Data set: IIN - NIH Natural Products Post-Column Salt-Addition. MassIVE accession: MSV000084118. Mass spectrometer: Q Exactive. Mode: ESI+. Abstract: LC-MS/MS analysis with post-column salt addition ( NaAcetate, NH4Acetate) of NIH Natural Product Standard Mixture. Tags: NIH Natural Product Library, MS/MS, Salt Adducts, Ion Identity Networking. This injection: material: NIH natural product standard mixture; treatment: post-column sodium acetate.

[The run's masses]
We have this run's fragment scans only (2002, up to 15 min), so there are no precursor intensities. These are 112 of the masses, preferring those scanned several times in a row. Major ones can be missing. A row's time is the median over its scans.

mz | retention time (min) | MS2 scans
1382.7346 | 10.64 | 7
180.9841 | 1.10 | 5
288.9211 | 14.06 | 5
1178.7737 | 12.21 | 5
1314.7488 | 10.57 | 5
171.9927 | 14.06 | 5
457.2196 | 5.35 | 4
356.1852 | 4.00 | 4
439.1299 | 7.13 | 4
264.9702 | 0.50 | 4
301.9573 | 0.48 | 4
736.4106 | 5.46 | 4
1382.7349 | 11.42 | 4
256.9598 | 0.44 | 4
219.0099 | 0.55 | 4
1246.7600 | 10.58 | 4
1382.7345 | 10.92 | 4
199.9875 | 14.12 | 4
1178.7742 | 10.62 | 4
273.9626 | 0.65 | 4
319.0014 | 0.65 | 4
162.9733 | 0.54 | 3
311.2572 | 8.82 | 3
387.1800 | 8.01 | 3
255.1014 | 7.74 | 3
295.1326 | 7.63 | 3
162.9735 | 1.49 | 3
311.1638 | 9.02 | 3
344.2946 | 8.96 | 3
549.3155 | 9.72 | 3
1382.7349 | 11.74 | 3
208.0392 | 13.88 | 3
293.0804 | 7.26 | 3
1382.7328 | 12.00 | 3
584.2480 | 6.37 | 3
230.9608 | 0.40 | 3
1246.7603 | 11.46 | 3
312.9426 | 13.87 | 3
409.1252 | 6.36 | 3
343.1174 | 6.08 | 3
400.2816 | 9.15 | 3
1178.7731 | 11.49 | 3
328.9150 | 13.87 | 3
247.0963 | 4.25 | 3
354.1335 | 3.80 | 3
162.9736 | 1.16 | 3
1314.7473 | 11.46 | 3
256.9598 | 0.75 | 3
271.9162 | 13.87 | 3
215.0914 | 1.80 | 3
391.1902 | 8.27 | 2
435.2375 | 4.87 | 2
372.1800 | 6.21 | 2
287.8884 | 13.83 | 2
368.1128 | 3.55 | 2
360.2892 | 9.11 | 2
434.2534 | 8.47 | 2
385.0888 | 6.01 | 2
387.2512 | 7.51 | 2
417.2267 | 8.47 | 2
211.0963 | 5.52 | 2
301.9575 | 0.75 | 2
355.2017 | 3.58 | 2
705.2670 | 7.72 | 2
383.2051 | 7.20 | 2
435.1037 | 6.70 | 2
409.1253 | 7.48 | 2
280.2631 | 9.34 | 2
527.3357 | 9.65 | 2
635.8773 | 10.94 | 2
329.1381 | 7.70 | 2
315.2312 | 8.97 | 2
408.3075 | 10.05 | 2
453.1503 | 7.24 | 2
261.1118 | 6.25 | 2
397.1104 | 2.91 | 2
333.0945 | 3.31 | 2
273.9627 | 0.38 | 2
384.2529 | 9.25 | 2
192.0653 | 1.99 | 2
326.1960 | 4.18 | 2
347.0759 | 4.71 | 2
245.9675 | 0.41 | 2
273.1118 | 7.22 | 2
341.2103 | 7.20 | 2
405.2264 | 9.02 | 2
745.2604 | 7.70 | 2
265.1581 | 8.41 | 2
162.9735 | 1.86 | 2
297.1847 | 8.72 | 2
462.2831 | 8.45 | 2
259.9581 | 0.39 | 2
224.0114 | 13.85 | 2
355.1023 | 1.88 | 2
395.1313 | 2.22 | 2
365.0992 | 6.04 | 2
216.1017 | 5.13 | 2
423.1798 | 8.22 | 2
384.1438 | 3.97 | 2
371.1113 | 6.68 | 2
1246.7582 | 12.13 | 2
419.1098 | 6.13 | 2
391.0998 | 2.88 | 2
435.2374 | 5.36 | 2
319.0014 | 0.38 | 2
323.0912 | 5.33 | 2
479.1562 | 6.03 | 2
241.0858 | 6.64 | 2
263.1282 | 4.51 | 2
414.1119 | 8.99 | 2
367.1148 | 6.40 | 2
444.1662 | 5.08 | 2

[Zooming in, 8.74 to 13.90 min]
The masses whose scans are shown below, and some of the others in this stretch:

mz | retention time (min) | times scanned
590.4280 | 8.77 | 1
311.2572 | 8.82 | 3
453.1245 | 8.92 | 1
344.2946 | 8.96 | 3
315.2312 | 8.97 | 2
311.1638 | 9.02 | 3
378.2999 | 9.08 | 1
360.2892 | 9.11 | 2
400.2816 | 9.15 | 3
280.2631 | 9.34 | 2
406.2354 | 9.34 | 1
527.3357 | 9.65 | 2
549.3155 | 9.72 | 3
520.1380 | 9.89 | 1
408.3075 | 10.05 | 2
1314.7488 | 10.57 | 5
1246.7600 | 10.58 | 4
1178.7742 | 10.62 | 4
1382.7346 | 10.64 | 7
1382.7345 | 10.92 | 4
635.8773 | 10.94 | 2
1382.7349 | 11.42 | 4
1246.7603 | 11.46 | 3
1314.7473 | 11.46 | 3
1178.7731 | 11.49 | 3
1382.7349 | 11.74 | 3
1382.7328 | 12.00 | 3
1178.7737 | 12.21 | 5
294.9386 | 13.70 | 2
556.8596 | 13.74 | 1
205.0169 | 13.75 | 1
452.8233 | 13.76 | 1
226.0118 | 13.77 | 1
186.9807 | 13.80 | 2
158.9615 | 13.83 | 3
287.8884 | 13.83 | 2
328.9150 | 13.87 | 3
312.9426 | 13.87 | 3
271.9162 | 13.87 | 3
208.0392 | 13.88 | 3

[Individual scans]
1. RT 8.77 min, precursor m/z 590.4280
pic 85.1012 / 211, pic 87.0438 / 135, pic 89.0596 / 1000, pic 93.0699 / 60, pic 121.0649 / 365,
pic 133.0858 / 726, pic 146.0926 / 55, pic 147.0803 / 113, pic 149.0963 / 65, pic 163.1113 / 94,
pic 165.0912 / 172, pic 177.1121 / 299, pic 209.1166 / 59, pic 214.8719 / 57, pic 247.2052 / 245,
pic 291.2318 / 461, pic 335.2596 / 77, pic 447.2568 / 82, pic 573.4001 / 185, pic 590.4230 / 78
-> Tentatively CCCCCCCCCc1ccc(OCCOCCOCCOCCOCCOCCOCCOCCO)cc1 or a related isomer (C31H56O9, [M+NH4]+). (p = 0.52).
Structure candidates for C31H56O9 [M+NH4]+, most likely first: CCCCCCCCCc1ccc(OCCOCCOCCOCCOCCOCCOCCOCCO)cc1 0.30 | CCCCCCC(C)(C)c1ccc(OCCOCCOCCOCCOCCOCCOCCOCCO)cc1 0.20 | not listed 0.50
Assigned peaks: 85.1012 C6H13+ | 87.0438 C4H7O2+ | 93.0699 C7H9+ | 121.0649 C8H9O+ | 147.0803 C10H11O+ | 149.0963 C10H13O+ | 163.1113 C11H15O+ | 165.0912 C10H13O2+ | 209.1166 C12H17O3+ | 247.2052 C17H27O+ | 291.2318 C19H31O2+ | 447.2568 C22H39O9+ | 573.4001 C31H57O9+ (NH3 lost) | 590.4230 C31H60NO9+ (precursor)

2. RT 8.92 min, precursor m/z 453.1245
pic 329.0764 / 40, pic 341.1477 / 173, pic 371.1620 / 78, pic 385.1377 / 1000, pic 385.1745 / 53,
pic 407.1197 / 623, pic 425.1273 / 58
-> Losses from the precursor: CH2O2 to 407.1197. Tentative formulas, best first: C20H26N2O6PS+, score 0.29. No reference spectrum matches.

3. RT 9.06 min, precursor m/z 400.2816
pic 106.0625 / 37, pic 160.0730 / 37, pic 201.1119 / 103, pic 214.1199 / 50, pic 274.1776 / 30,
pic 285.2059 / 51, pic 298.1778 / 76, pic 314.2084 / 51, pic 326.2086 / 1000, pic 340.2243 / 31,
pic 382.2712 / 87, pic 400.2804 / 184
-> A weak lead: FA 18:3;O2 amide of piperidine, C23H39NO3, [M+Na]+. This ion alone may not settle the call. (p = 0.54).
Assigned peaks: 201.1119 C11H16NNaO+• | 214.1199 C12H17NNaO+ | 298.1778 C17H25NNaO2+ | 314.2084 C18H29NNaO2+ (C5H10O lost) | 326.2086 C19H29NNaO2+ (C4H10O lost) | 382.2712 C23H37NNaO2+ (H2O lost) | 400.2804 C23H39NNaO3+ (precursor)

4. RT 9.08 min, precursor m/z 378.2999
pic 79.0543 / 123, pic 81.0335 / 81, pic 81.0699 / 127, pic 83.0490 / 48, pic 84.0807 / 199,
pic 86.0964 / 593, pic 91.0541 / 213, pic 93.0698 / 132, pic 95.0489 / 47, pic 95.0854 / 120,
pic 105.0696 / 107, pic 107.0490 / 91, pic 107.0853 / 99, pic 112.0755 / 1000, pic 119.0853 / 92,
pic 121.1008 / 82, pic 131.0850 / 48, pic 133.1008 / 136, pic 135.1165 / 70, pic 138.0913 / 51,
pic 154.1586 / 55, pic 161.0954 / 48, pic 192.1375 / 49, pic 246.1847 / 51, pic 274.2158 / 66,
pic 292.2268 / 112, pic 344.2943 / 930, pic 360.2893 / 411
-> Comes out with scan 3, and the two masses fit one molecule, C23H39NO3, as [M+Na]+ there and [M+H]+ here. The ion is then C23H40NO3+.
Assigned peaks: 79.0543 C6H7+ | 81.0335 C5H5O+ | 81.0699 C6H9+ | 83.0490 C5H7O+ | 84.0807 C5H10N+ | 86.0964 C5H12N+ | 91.0541 C7H7+ | 93.0698 C7H9+ | 95.0489 C6H7O+ | 95.0854 C7H11+ | 105.0696 C8H9+ | 107.0490 C7H7O+ | 107.0853 C8H11+ | 112.0755 C6H10NO+ | 119.0853 C9H11+ | 121.1008 C9H13+ | 131.0850 C10H11+ | 133.1008 C10H13+ | 135.1165 C10H15+ | 138.0913 C8H12NO+ | 154.1586 C10H20N+ | 161.0954 C11H13O+ | 192.1375 C12H18NO+ | 246.1847 C16H24NO+ | 274.2158 C18H28NO+ | 292.2268 C18H30NO2+ (C5H10O lost) | 360.2893 C23H38NO2+ (H2O lost)

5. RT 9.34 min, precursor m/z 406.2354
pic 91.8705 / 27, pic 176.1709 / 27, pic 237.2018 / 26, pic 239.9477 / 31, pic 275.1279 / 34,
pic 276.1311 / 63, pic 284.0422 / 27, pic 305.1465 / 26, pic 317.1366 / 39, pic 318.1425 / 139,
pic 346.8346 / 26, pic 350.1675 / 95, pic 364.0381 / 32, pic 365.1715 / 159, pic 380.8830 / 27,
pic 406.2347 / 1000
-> Ion formula C24H33NNaO3+; adduct and structure open. This ion alone may not settle the call.

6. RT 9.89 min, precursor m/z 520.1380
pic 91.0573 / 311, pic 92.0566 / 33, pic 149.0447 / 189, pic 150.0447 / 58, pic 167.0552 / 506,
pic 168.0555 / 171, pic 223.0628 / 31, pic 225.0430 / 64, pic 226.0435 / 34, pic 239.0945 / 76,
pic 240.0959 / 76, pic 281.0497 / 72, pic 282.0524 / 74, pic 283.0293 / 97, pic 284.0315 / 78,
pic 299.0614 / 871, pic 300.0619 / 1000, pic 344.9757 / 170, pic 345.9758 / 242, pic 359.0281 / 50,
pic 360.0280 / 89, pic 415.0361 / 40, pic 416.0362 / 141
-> Reads as siloxane background ion. (p = 0.95)

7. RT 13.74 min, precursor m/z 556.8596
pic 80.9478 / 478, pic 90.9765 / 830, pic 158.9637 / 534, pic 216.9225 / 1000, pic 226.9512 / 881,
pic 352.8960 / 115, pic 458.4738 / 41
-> Reads as inorganic or metal-containing ion. (p = 0.80)

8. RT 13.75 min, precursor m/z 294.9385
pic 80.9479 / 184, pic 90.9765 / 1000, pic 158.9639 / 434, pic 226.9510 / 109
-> Reads as salt cluster ion. (p = 0.80)

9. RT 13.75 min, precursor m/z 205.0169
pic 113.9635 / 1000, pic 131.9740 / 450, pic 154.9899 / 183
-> Reads as inorganic or metal-containing ion. (p = 0.80)

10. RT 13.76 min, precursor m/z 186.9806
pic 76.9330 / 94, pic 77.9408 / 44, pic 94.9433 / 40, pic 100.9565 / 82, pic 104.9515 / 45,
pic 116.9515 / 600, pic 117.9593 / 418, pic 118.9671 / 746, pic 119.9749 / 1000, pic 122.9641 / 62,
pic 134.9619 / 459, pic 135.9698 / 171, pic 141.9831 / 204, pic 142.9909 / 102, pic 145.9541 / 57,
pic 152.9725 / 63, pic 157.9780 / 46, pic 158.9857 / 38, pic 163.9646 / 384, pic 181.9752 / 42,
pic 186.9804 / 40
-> Reads as inorganic or metal-containing ion. (p = 0.80)

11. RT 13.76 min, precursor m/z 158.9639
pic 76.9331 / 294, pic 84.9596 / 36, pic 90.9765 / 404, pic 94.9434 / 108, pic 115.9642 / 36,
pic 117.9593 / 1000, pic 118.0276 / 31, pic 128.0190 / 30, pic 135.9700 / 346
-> Reads as salt cluster ion. (p = 0.80)

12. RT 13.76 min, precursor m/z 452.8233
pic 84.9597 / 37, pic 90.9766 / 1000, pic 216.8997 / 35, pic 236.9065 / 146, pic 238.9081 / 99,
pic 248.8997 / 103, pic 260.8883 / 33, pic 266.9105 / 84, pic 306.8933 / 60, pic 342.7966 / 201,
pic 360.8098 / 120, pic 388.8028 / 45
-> Reads as inorganic or metal-containing ion. (p = 0.80)

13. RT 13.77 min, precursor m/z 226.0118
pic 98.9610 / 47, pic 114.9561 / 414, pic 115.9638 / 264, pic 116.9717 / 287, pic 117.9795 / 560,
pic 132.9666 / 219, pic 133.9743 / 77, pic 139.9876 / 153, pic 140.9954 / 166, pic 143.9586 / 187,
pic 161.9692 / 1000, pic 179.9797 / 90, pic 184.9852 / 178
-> Reads as inorganic or metal-containing ion. (p = 0.80)

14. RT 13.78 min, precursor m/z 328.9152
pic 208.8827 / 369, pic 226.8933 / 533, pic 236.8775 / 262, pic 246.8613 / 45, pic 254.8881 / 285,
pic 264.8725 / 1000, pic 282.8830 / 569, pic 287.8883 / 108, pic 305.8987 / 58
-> Reads as inorganic or metal-containing ion. (p = 0.80)

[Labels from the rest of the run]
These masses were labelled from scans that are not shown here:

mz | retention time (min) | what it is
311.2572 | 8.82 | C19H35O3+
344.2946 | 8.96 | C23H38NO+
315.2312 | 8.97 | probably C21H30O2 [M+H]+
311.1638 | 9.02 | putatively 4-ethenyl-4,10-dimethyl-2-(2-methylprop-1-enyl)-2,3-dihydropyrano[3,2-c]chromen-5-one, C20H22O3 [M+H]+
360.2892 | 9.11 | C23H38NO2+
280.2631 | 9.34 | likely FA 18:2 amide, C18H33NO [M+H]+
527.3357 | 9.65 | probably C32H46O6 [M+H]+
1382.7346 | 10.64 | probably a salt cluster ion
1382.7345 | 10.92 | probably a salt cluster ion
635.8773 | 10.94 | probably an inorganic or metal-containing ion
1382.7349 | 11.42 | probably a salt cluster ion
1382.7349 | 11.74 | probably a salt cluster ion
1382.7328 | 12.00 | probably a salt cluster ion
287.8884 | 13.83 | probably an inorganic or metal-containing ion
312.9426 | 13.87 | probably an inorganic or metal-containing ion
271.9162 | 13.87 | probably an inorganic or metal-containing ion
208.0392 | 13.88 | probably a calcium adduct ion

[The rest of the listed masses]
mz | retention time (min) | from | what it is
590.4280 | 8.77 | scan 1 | tentatively CCCCCCCCCc1ccc(OCCOCCOCCOCCOCCOCCOCCOCCO)cc1 or an isomer, C31H56O9 [M+NH4]+, usually a lab contaminant
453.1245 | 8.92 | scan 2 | not assigned
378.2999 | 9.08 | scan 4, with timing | probably [M+H]+ of the molecule that gives 400.2816 (tentatively FA 18:3;O2 amide of piperidine)
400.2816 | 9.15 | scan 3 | tentatively FA 18:3;O2 amide of piperidine, C23H39NO3 [M+Na]+
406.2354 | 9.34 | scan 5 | probably C24H33NNaO3+
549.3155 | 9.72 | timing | probably [M+Na]+ of the molecule that gives 527.3357 (C32H46O6)
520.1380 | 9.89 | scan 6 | probably a siloxane background ion
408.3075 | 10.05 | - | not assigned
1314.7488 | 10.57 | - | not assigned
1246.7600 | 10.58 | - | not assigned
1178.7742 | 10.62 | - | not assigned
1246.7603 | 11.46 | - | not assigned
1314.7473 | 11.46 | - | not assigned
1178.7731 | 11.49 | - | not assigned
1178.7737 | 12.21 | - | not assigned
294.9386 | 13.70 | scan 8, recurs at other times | probably a salt cluster ion (perhaps background, or a peak's tail)
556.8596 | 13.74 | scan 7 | probably an inorganic or metal-containing ion
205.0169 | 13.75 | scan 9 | probably an inorganic or metal-containing ion
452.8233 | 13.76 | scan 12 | probably an inorganic or metal-containing ion
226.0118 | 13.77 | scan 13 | probably an inorganic or metal-containing ion
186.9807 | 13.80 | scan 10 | probably an inorganic or metal-containing ion
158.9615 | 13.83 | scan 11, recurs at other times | probably a salt cluster ion (perhaps background, or a peak's tail)
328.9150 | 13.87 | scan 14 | probably an inorganic or metal-containing ion

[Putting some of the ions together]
- At 9.15 min, 2 masses probably come from one molecule, tentatively FA 18:3;O2 amide of piperidine (C23H39NO3): 400.2816 [M+Na]+ and 378.2999 [M+H]+.
- At 9.65 min, 2 masses probably come from one molecule, C32H46O6: 527.3357 [M+H]+ and 549.3155 [M+Na]+.